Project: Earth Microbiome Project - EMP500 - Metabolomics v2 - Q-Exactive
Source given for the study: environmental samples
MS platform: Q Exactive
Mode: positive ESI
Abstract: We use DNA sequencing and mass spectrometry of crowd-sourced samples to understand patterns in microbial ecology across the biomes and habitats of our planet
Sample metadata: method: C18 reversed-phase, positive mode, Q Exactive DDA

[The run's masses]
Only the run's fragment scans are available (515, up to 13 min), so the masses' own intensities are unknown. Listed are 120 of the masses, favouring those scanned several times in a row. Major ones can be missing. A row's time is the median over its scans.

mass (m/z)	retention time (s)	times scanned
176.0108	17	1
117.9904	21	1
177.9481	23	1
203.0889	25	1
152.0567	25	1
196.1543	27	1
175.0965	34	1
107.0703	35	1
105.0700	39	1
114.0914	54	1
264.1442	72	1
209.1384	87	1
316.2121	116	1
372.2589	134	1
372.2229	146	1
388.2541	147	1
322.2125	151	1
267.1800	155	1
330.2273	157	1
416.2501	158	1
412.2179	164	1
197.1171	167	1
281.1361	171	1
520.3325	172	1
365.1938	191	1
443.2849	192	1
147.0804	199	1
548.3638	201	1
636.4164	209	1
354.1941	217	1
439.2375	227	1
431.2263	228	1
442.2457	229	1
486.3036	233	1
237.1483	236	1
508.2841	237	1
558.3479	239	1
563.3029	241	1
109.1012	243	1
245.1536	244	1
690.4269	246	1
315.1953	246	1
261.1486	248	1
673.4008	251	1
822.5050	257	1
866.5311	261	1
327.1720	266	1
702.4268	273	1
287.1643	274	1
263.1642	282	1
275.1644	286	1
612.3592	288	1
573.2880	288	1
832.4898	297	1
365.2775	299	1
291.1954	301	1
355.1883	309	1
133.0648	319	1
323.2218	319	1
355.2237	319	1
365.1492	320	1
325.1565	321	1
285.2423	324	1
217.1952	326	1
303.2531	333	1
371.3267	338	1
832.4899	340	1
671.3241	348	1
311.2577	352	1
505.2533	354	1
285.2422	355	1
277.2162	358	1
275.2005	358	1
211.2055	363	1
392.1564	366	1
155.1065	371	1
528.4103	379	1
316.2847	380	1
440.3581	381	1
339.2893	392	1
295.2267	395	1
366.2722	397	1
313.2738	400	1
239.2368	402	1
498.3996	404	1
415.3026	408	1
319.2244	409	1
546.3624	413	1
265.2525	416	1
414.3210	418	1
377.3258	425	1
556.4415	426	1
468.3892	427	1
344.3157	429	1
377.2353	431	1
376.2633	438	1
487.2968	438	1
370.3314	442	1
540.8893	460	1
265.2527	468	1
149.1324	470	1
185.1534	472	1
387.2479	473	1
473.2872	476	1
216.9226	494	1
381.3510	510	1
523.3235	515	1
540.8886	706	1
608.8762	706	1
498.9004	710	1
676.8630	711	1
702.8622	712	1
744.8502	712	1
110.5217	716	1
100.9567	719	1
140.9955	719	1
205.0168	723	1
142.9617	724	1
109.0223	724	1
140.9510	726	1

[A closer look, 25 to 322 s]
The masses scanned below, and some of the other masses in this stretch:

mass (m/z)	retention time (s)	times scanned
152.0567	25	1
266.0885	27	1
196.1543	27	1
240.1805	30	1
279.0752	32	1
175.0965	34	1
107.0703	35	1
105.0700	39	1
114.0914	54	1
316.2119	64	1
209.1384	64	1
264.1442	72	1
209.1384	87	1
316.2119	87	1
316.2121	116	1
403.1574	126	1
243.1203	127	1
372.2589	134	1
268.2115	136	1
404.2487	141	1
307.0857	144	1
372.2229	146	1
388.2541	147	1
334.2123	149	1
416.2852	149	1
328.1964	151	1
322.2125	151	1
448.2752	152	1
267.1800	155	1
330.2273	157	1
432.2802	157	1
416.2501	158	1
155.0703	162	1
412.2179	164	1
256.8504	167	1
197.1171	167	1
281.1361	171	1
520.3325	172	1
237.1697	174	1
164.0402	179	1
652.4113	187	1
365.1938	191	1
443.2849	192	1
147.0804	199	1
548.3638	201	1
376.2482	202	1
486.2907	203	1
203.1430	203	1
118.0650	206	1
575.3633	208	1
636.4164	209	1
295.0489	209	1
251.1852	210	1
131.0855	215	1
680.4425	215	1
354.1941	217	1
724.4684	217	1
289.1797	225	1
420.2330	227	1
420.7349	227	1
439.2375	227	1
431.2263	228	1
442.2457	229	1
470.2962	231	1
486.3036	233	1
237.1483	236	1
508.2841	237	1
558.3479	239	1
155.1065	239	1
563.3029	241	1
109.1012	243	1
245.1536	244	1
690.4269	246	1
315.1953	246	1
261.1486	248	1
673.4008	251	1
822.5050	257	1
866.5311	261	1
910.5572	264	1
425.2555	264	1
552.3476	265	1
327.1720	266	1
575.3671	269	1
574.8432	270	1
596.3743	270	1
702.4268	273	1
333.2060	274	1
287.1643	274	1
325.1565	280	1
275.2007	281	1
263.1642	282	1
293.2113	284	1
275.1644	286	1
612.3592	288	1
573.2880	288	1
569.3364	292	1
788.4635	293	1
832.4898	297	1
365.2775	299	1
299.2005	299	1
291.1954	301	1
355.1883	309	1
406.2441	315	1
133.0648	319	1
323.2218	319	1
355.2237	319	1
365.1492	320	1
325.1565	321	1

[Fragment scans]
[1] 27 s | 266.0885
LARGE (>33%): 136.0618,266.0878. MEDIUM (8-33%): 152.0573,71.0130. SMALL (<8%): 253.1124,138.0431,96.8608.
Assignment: Ion C10H12N5O4+, likely [M+H]+ of C10H11N5O4; structure open.
Peaks:
71.0130: C3H3O2+
136.0618: C5H6N5+
152.0573: C5H6N5O+
266.0878: precursor

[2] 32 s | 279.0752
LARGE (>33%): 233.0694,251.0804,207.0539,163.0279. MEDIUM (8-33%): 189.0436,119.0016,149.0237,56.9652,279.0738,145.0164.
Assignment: Reads as metal adduct ion.

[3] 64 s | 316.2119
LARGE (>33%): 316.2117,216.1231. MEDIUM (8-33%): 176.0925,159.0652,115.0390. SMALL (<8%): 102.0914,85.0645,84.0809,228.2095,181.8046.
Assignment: Tentatively COC(=O)CCC(=O)OCCN1C(C)(C)CC(O)CC1(C)C (C16H29NO5, [M+H]+).
Peaks:
84.0809: C5H10N+
85.0645: C5H9O+
102.0914: C5H12NO+
115.0390: C5H7O3+
159.0652: C7H11O4+
176.0925: C7H14NO4+
216.1231: C10H18NO4+
316.2117: precursor
Candidates for C16H29NO5 [M+H]+, with the chance of each:
COC(=O)CCC(=O)OCCN1C(C)(C)CC(O)CC1(C)C 0.64
C=C(CC(=O)OC)OOCCN1C(C)(C)CC(O)CC1(C)C 0.06
COC(=O)CCC(=O)OCCN1C(C)(C)CCC(O)C1(C)C 0.03
something else 0.27

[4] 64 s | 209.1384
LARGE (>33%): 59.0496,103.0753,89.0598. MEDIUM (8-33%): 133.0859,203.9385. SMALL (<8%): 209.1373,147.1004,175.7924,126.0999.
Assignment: Likely COCCOCCOCCOCCO (C9H20O5, [M+H]+). Likely class: Organooxygen compounds.
Peaks:
59.0496: C3H7O+
89.0598: C4H9O2+
103.0753: C5H11O2+ (piece *CCOCCOC)
133.0859: C6H13O3+ (C3H8O2 lost)
209.1373: precursor
Candidates for C9H20O5 [M+H]+, with the chance of each:
COCCOCCOCCOCCO 0.82
something else 0.18

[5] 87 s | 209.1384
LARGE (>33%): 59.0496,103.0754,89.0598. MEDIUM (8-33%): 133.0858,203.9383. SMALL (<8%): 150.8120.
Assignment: Likely COCCOCCOCCOCCO (C9H20O5, [M+H]+). Likely class: Organooxygen compounds.
Peaks:
59.0496: C3H7O+
89.0598: C4H9O2+
103.0754: C5H11O2+ (piece *CCOCCOC)
133.0858: C6H13O3+ (C3H8O2 lost)
Candidates for C9H20O5 [M+H]+, with the chance of each:
COCCOCCOCCOCCO 0.82
something else 0.18

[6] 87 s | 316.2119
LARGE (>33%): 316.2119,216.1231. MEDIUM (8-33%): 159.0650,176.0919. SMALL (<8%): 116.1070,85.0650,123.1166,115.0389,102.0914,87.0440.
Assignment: Tentatively COC(=O)CCC(=O)OCCN1C(C)(C)CC(O)CC1(C)C (C16H29NO5, [M+H]+).
Peaks:
85.0650: C5H9O+
87.0440: C4H7O2+
102.0914: C5H12NO+
115.0389: C5H7O3+
116.1070: C6H14NO+
123.1166: C9H15+
159.0650: C7H11O4+
176.0919: C7H14NO4+
216.1231: C10H18NO4+
316.2119: precursor
Candidates for C16H29NO5 [M+H]+, with the chance of each:
COC(=O)CCC(=O)OCCN1C(C)(C)CC(O)CC1(C)C 0.65
C=C(CC(=O)OC)OOCCN1C(C)(C)CC(O)CC1(C)C 0.06
COC(=O)CCC(=O)OCCN1C(C)(C)CCC(O)C1(C)C 0.03
something else 0.26

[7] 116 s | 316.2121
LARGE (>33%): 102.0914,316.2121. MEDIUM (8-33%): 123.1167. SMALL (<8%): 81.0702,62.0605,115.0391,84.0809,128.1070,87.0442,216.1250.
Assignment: Ion C16H30NO5+, likely [M+H]+ of C16H29NO5; structure open. Likely class: Fatty Acyls.
Peaks:
62.0605: C2H8NO+
81.0702: C6H9+
84.0809: C5H10N+
102.0914: C5H12NO+
115.0391: C5H7O3+
123.1167: C9H15+
128.1070: C7H14NO+
316.2121: precursor
Candidates for C16H29NO5 [M+H]+, with the chance of each:
COC(=O)CCC(=O)OCCN1C(C)(C)CC(O)CC1(C)C 0.11
CC1(C)CC(OC(=O)CCCC(=O)O)CC(C)(C)N1CCO (in silico) 0.03
COC(=O)CCC(=O)OC1CC(C)(C)N(CCO)C(C)(C)C1 (in silico) 0.03
something else 0.83

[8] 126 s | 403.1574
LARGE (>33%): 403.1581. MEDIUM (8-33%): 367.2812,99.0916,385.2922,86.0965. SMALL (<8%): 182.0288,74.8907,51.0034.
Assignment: By mass alone: 99.0916 C5H11N2+, 86.0965 C5H12N+. Possible markers: 86.0965 (leucine or isoleucine immonium).

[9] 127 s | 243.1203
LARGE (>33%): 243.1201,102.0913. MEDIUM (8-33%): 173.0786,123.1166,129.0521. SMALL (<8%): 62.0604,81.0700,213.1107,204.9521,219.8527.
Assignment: By mass alone: 102.0913 C5H12NO+, 81.0700 C6H9+, 62.0604 C2H8NO+.

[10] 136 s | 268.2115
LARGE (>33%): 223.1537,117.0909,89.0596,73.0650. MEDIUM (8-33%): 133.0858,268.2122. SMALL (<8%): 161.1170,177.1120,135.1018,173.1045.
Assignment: Ion C12H30NO5+, likely [M+NH4]+ of C12H26O5; structure open. Likely class: Organooxygen compounds.
Peaks:
73.0650: C4H9O+
89.0596: C4H9O2+
117.0909: C6H13O2+
133.0858: C6H13O3+
135.1018: C6H15O3+
223.1537: C10H23O5+ (C2H7N lost)
268.2122: precursor
Candidates for C12H26O5 [M+NH4]+, with the chance of each:
3,6,9,12,15-Pentaoxaheptadecane, CCOCCOCCOCCOCCOCC 0.10
something else 0.90

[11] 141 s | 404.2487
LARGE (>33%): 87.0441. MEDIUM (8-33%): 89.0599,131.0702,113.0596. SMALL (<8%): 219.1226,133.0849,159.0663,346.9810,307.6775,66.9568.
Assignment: Best ion formula, uncertain: C16H38NO10+. Another ion of the same compound would help confirm this.
Peaks:
87.0441: C4H7O2+
89.0599: C4H9O2+
113.0596: C6H9O2+
131.0702: C6H11O3+
133.0849: C6H13O3+
219.1226: C10H19O5+

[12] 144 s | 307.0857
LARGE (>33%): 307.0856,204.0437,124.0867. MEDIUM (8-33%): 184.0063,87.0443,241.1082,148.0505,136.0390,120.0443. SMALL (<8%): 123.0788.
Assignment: Likely Cc1cc(C)nc(NS(=O)(=O)c2ccc(NC=O)cc2)n1 (C13H14N4O3S, [M+H]+). Likely class: Benzene and substituted derivatives.
Peaks:
87.0443: C4H7O2+
120.0443: C7H6NO+ (piece *c1ccc(NC=O)cc1)
123.0788: C6H9N3+•
124.0867: C6H10N3+ (piece *Nc1nc(C)cc(C)n1)
136.0390: C7H6NO2+
148.0505: C7H6N3O+
184.0063: C7H6NO3S+ (piece *S(=O)(=O)c1ccc(NC=O)cc1)
204.0437: C6H10N3O3S+
241.1082: C13H13N4O+ (H2O2S lost)
307.0856: precursor
Candidates for C13H14N4O3S [M+H]+, with the chance of each:
Cc1cc(C)nc(NS(=O)(=O)c2ccc(NC=O)cc2)n1 0.71
something else 0.29

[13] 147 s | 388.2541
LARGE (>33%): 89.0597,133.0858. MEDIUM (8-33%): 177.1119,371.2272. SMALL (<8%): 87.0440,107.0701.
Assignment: Likely Octaethylene glycol, OCCOCCOCCOCCOCCOCCOCCOCCO (C16H34O9, [M+NH4]+). Likely class: Organooxygen compounds.
Peaks:
87.0440: C4H7O2+
89.0597: C4H9O2+ (piece *CCOCCO)
133.0858: C6H13O3+ (piece *CCOCCOCCO)
177.1119: C8H17O4+ (piece *CCOCCOCCOCCO)
371.2272: C16H35O9+ (NH3 lost)
Candidates for C16H34O9 [M+NH4]+, with the chance of each:
Octaethylene glycol, OCCOCCOCCOCCOCCOCCOCCOCCO 0.89
something else 0.11

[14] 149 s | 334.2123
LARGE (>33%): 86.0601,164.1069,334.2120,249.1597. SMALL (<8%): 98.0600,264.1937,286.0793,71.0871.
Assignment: Ion C18H28N3O3+, likely [M+H]+ of C18H27N3O3; structure open.
Peaks:
86.0601: C4H8NO+
98.0600: C5H8NO+
164.1069: C10H14NO+
249.1597: C14H21N2O2+ (C4H7NO lost)
334.2120: precursor

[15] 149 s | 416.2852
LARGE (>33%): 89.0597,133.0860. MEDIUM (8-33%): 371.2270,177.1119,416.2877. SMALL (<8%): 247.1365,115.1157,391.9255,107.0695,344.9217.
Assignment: Ion C18H42NO9+, likely [M+NH4]+ of C18H38O9; structure open. Likely class: Organooxygen compounds.
Peaks:
89.0597: C4H9O2+
107.0695: C4H11O3+
133.0860: C6H13O3+
177.1119: C8H17O4+
371.2270: C16H35O9+ (C2H7N lost)
416.2877: precursor
Candidates for C18H38O9 [M+NH4]+, with the chance of each:
3,6,9,12,15,18,21,24-octaoxahexacosan-1-ol, CCOCCOCCOCCOCCOCCOCCOCCOCCO 0.41
something else 0.59

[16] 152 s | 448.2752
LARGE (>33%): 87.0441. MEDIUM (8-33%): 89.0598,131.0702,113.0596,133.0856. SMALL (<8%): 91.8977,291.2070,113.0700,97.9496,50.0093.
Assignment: Best ion formula, uncertain: C18H42NO11+.
Peaks:
87.0441: C4H7O2+
89.0598: C4H9O2+
113.0596: C6H9O2+
131.0702: C6H11O3+
133.0856: C6H13O3+

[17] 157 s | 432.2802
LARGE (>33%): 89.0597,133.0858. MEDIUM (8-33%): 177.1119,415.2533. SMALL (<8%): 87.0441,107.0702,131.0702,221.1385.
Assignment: Likely Nonaethylene glycol, OCCOCCOCCOCCOCCOCCOCCOCCOCCO (C18H38O10, [M+NH4]+). Likely class: Organooxygen compounds.
Peaks:
87.0441: C4H7O2+
89.0597: C4H9O2+ (piece *CCOCCO)
133.0858: C6H13O3+ (piece *CCOCCOCCO)
177.1119: C8H17O4+ (piece *CCOCCOCCOCCO)
415.2533: C18H39O10+ (NH3 lost)
Candidates for C18H38O10 [M+NH4]+, with the chance of each:
Nonaethylene glycol, OCCOCCOCCOCCOCCOCCOCCOCCOCCO 0.88
something else 0.12

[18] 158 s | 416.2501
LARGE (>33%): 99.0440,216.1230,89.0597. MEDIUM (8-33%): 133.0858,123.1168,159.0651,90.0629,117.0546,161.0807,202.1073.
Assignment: By mass alone: 161.0807 C7H13O4+, 159.0651 C7H11O4+, 133.0858 C6H13O3+, 123.1168 C9H15+, 117.0546 C5H9O3+, 99.0440 C5H7O2+, 89.0597 C4H9O2+. Possible markers: 133.0858 (polyethylene glycol unit), 89.0597 (polyethylene glycol unit).

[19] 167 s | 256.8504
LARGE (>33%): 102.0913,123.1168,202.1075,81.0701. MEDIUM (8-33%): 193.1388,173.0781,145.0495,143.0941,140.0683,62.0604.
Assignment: Unknown.

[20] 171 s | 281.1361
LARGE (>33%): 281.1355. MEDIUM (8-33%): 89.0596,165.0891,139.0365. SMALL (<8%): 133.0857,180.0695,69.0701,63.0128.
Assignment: Best ion formula, uncertain: C13H22NaO5+. A better scan would help confirm this.
Peaks:
69.0701: C5H9+
89.0596: C4H9O2+
133.0857: C6H13O3+
139.0365: C5H8NaO3+
165.0891: C8H14NaO2+
281.1355: precursor

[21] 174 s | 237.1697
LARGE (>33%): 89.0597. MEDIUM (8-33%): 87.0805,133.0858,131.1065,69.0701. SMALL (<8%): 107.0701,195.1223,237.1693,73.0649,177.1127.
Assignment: Tentatively 2-[2-[2-(2-propoxyethoxy)ethoxy]ethoxy]ethanol, CCCOCCOCCOCCOCCO (C11H24O5, [M+H]+). Likely class: Organooxygen compounds.
Peaks:
69.0701: C5H9+
87.0805: C5H11O+
89.0597: C4H9O2+
107.0701: C4H11O3+
131.1065: C7H15O2+
133.0858: C6H13O3+
195.1223: C8H19O5+ (C3H6 lost)
237.1693: precursor
Candidates for C11H24O5 [M+H]+, with the chance of each:
2-[2-[2-(2-propoxyethoxy)ethoxy]ethoxy]ethanol, CCCOCCOCCOCCOCCO 0.66
something else 0.34

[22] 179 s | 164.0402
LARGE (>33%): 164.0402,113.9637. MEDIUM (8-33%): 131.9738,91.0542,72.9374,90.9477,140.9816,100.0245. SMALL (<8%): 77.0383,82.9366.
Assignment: Mass differences fit CH2O2 + H2O to 100.0245. By mass alone: 91.0542 C7H7+. Possible markers: 91.0542 (benzyl or tropylium).

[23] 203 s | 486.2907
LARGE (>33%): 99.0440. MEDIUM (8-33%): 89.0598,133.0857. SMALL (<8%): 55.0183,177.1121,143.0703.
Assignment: Tentatively C=CC(=O)OCCOCCOCCOCCOCCOCCOCCOCCOCCO (C21H40O11, [M+NH4]+). Likely class: Carboxylic acids and derivatives.
Peaks:
55.0183: C3H3O+
89.0598: C4H9O2+
99.0440: C5H7O2+
133.0857: C6H13O3+
Candidates for C21H40O11 [M+NH4]+, with the chance of each:
C=CC(=O)OCCOCCOCCOCCOCCOCCOCCOCCOCCO 0.66
COC=C(C)C(=O)OCCOCCOCCOCCOCCOCCOCCOCCO 0.06
something else 0.28

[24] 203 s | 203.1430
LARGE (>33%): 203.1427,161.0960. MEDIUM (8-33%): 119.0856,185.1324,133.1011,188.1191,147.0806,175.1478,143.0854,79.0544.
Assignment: Mass differences fit H2O to 185.1324, CO to 175.1478, C3H6 to 161.0960, C4H8 to 147.0806. By mass alone: 143.0854 C11H11+, 133.1011 C10H13+, 119.0856 C9H11+, 79.0544 C6H7+.

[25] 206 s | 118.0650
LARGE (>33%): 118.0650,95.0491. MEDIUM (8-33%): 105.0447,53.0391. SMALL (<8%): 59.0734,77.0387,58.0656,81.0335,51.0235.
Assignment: Best ion formula, uncertain: C8H8N+.

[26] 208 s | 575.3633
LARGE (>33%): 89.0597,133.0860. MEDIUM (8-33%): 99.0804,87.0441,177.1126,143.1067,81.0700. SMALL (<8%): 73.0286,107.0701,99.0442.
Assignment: Ion C26H55O13+, likely [M+H]+ of C26H54O13; structure open. Likely class: Organooxygen compounds.
Peaks:
73.0286: C3H5O2+
81.0700: C6H9+
87.0441: C4H7O2+
89.0597: C4H9O2+
99.0442: C5H7O2+
99.0804: C6H11O+
107.0701: C4H11O3+
133.0860: C6H13O3+
143.1067: C8H15O2+
177.1126: C8H17O4+
Candidates for C26H54O13 [M+H]+, with the chance of each:
CCC(CO)(COCCOCCOCCOCCOCCO)COCCOCCOCCOCCOCCO (in silico) 0.11
something else 0.89

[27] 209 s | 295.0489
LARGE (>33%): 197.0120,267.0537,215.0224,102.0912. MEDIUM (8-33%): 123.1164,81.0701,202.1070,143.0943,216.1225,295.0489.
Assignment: Reads as metal adduct ion. A better scan would help confirm this.

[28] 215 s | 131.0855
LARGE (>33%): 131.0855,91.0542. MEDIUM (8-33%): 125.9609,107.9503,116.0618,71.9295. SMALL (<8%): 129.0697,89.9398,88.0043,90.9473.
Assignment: Ion formula C10H11+; adduct and structure open.

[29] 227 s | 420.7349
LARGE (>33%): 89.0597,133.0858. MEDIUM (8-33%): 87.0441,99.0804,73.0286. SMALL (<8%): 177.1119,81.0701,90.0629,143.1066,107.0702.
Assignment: By mass alone: 133.0858 C6H13O3+, 99.0804 C6H11O+, 89.0597 C4H9O2+, 87.0441 C4H7O2+, 81.0701 C6H9+, 73.0286 C3H5O2+. Possible markers: 133.0858 (polyethylene glycol unit), 89.0597 (polyethylene glycol unit).

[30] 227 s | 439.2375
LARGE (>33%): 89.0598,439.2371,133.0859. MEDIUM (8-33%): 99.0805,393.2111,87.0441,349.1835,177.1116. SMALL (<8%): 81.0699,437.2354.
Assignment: By mass alone: 133.0859 C6H13O3+, 99.0805 C6H11O+, 89.0598 C4H9O2+, 87.0441 C4H7O2+, 81.0699 C6H9+. Possible markers: 133.0859 (polyethylene glycol unit), 89.0598 (polyethylene glycol unit).

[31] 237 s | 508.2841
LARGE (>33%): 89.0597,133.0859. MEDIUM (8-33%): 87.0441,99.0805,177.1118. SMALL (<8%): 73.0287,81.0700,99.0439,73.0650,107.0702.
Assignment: By mass alone: 133.0859 C6H13O3+, 99.0805 C6H11O+, 89.0597 C4H9O2+, 87.0441 C4H7O2+, 81.0700 C6H9+, 73.0287 C3H5O2+. Possible markers: 133.0859 (polyethylene glycol unit), 89.0597 (polyethylene glycol unit).

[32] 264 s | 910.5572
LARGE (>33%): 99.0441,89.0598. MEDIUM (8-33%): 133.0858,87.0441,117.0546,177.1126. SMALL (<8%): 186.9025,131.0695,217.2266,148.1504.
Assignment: By mass alone: 133.0858 C6H13O3+, 117.0546 C5H9O3+, 99.0441 C5H7O2+, 89.0598 C4H9O2+, 87.0441 C4H7O2+. Possible markers: 133.0858 (polyethylene glycol unit), 89.0598 (polyethylene glycol unit).

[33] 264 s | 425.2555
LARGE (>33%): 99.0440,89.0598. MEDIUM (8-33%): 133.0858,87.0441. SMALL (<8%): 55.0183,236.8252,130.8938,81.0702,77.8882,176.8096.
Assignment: By mass alone: 133.0858 C6H13O3+, 99.0440 C5H7O2+, 89.0598 C4H9O2+, 87.0441 C4H7O2+, 81.0702 C6H9+, 55.0183 C3H3O+. Possible markers: 133.0858 (polyethylene glycol unit), 89.0598 (polyethylene glycol unit).

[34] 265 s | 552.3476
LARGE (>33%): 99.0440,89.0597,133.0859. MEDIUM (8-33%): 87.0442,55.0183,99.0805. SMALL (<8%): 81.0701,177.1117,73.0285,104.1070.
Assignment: By mass alone: 133.0859 C6H13O3+, 104.1070 C5H14NO+, 99.0805 C6H11O+, 99.0440 C5H7O2+, 89.0597 C4H9O2+, 87.0442 C4H7O2+, 81.0701 C6H9+, 73.0285 C3H5O2+, 55.0183 C3H3O+. Possible markers: 133.0859 (polyethylene glycol unit), 89.0597 (polyethylene glycol unit).

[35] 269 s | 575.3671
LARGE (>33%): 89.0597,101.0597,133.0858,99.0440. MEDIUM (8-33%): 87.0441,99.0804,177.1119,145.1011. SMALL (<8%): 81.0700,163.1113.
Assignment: By mass alone: 163.1113 C11H15O+, 145.1011 C11H13+, 133.0858 C6H13O3+, 101.0597 C5H9O2+, 99.0804 C6H11O+, 99.0440 C5H7O2+, 89.0597 C4H9O2+, 87.0441 C4H7O2+, 81.0700 C6H9+. Possible markers: 133.0858 (polyethylene glycol unit), 89.0597 (polyethylene glycol unit).

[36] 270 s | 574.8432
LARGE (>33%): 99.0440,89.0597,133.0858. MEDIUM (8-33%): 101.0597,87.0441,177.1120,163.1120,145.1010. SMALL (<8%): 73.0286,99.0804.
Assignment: By mass alone: 163.1120 C11H15O+, 145.1010 C11H13+, 133.0858 C6H13O3+, 101.0597 C5H9O2+, 99.0804 C6H11O+, 99.0440 C5H7O2+, 89.0597 C4H9O2+, 87.0441 C4H7O2+, 73.0286 C3H5O2+. Possible markers: 133.0858 (polyethylene glycol unit), 89.0597 (polyethylene glycol unit).

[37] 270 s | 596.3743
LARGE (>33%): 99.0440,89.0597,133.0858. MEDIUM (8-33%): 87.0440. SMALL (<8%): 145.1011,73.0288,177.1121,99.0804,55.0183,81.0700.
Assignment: By mass alone: 145.1011 C11H13+, 133.0858 C6H13O3+, 99.0804 C6H11O+, 99.0440 C5H7O2+, 89.0597 C4H9O2+, 87.0440 C4H7O2+, 81.0700 C6H9+, 73.0288 C3H5O2+, 55.0183 C3H3O+. Possible markers: 133.0858 (polyethylene glycol unit), 89.0597 (polyethylene glycol unit).

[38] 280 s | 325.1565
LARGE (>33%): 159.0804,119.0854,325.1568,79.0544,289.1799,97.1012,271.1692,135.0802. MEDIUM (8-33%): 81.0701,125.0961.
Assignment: Mass differences fit HCl to 289.1799. By mass alone: 135.0802 C9H11O+, 125.0961 C8H13O+, 119.0854 C9H11+, 97.1012 C7H13+, 81.0701 C6H9+, 79.0544 C6H7+. Ranked ion formulas (unconfirmed): C18H26ClO3+, score 0.37.

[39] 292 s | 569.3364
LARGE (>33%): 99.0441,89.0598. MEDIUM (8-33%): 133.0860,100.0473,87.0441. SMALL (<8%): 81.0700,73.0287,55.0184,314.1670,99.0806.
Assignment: Best ion formula, uncertain: C26H50NO12+. What was isolated is the M+1 isotope of that ion.

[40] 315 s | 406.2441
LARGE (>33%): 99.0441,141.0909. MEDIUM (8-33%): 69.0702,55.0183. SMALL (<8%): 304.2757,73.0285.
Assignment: Ranked ion formulas (unconfirmed): C19H36NO8+, score 0.63. The first would be C19H32O8 as [M+NH4]+. Under C19H36NO8+: assigned product ions: 141.0909 C8H13O2+, 99.0441 C5H7O2+, 69.0702 C5H9+, 55.0183 C3H3O+.

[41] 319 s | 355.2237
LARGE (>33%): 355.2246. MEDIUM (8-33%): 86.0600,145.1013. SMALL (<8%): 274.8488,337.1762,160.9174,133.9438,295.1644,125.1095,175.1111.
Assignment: Ion formula C21H32NaO3+; adduct and structure open. Another ion of the same compound would help confirm this.

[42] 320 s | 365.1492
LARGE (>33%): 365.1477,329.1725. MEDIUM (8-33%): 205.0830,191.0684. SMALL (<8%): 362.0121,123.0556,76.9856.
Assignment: Mass differences fit HCl to 329.1725. By mass alone: 123.0556 C6H7N2O+.

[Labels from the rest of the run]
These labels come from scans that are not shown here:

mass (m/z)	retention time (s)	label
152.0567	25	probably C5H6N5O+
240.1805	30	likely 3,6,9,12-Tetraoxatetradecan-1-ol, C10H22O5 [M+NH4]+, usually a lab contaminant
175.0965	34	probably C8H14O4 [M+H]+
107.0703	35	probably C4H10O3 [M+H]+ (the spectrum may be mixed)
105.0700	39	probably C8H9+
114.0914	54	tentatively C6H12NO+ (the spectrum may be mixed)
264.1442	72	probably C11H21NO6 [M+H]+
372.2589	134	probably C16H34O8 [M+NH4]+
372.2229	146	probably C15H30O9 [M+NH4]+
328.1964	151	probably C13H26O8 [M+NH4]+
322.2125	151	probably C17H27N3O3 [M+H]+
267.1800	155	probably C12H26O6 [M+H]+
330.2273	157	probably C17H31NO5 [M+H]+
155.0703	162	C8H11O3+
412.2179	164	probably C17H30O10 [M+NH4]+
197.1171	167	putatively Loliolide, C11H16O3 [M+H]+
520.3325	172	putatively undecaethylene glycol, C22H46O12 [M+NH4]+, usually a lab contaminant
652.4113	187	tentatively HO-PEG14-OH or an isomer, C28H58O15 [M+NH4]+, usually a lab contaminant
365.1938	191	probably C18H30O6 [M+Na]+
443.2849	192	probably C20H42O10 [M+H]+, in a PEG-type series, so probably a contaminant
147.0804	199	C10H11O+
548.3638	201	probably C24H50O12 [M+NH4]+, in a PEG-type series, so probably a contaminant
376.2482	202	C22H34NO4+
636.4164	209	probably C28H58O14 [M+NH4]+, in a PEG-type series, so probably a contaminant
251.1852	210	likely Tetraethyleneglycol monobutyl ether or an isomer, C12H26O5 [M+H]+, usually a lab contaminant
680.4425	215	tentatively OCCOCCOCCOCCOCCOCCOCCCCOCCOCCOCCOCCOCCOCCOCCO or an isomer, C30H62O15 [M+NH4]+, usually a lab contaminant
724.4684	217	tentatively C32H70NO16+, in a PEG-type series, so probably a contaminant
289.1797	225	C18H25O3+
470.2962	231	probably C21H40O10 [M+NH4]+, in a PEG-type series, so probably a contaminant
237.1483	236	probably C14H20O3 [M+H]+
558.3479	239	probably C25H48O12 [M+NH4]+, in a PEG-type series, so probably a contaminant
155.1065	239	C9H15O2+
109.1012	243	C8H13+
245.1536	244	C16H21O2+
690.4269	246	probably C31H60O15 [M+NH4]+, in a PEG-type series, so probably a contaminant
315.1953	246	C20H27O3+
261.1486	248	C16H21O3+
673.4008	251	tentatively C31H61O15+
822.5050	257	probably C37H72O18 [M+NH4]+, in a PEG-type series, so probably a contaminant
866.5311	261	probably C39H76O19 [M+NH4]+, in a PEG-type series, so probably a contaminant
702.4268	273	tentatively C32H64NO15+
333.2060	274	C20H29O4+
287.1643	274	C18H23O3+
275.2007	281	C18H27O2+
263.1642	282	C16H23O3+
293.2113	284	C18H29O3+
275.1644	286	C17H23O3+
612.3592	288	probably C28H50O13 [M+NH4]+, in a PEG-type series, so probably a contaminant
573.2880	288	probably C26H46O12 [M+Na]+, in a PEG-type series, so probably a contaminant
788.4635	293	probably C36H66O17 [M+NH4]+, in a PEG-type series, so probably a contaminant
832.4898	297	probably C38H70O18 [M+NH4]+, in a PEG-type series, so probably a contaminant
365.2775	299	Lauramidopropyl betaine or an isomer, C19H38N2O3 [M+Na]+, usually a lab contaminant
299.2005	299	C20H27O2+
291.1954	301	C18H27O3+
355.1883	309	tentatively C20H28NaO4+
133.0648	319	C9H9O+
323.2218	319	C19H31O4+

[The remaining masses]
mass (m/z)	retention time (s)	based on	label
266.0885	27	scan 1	probably C10H11N5O4 [M+H]+
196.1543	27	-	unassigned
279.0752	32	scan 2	probably a metal adduct ion
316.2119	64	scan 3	tentatively COC(=O)CCC(=O)OCCN1C(C)(C)CC(O)CC1(C)C, C16H29NO5 [M+H]+, usually a lab contaminant
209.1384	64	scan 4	likely COCCOCCOCCOCCO, C9H20O5 [M+H]+, usually a lab contaminant
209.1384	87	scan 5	likely COCCOCCOCCOCCO, C9H20O5 [M+H]+, usually a lab contaminant
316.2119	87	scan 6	tentatively COC(=O)CCC(=O)OCCN1C(C)(C)CC(O)CC1(C)C, C16H29NO5 [M+H]+, usually a lab contaminant
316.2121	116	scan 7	probably C16H29NO5 [M+H]+
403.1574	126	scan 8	unassigned
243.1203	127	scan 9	unassigned
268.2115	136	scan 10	probably C12H26O5 [M+NH4]+
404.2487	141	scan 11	tentatively C16H38NO10+
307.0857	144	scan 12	likely Cc1cc(C)nc(NS(=O)(=O)c2ccc(NC=O)cc2)n1, C13H14N4O3S [M+H]+
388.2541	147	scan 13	likely Octaethylene glycol, C16H34O9 [M+NH4]+, usually a lab contaminant
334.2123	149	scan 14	probably C18H27N3O3 [M+H]+
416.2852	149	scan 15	probably C18H38O9 [M+NH4]+
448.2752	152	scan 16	tentatively C18H42NO11+
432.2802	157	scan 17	likely Nonaethylene glycol, C18H38O10 [M+NH4]+, usually a lab contaminant
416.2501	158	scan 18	unassigned
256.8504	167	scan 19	unassigned
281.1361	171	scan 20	tentatively C13H22NaO5+
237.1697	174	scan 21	tentatively 2-[2-[2-(2-propoxyethoxy)ethoxy]ethoxy]ethanol, C11H24O5 [M+H]+, usually a lab contaminant
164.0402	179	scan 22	unassigned
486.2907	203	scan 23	tentatively C=CC(=O)OCCOCCOCCOCCOCCOCCOCCOCCOCCO, C21H40O11 [M+NH4]+, usually a lab contaminant
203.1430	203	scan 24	unassigned
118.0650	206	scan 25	tentatively C8H8N+
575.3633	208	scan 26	probably C26H54O13 [M+H]+, in a PEG-type series, so probably a contaminant
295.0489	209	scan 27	probably a metal adduct ion
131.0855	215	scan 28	probably C10H11+
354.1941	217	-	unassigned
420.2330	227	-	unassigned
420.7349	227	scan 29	unassigned
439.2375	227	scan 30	unassigned
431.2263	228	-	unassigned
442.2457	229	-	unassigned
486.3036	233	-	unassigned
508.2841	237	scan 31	unassigned
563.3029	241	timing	probably [M+Na]+ of the molecule that gives 558.3479 (C25H48O12), in a PEG-type series, so probably a contaminant
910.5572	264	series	probably an ethoxylated polymer, in a series 44.026 Da apart in neutral mass
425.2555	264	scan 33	unassigned
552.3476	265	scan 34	unassigned
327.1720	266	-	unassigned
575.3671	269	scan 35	unassigned
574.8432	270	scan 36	unassigned
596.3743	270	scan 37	unassigned
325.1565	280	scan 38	unassigned
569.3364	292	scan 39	perhaps an isotope peak of C26H50NO12+
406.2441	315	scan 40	unassigned
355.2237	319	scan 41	probably C21H32NaO3+
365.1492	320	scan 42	unassigned
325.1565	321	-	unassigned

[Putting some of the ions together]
- At 239 s, 2 masses probably come from one molecule, C25H48O12, in a PEG-type series, so probably a contaminant: 558.3479 [M+NH4]+ and 563.3029 [M+Na]+.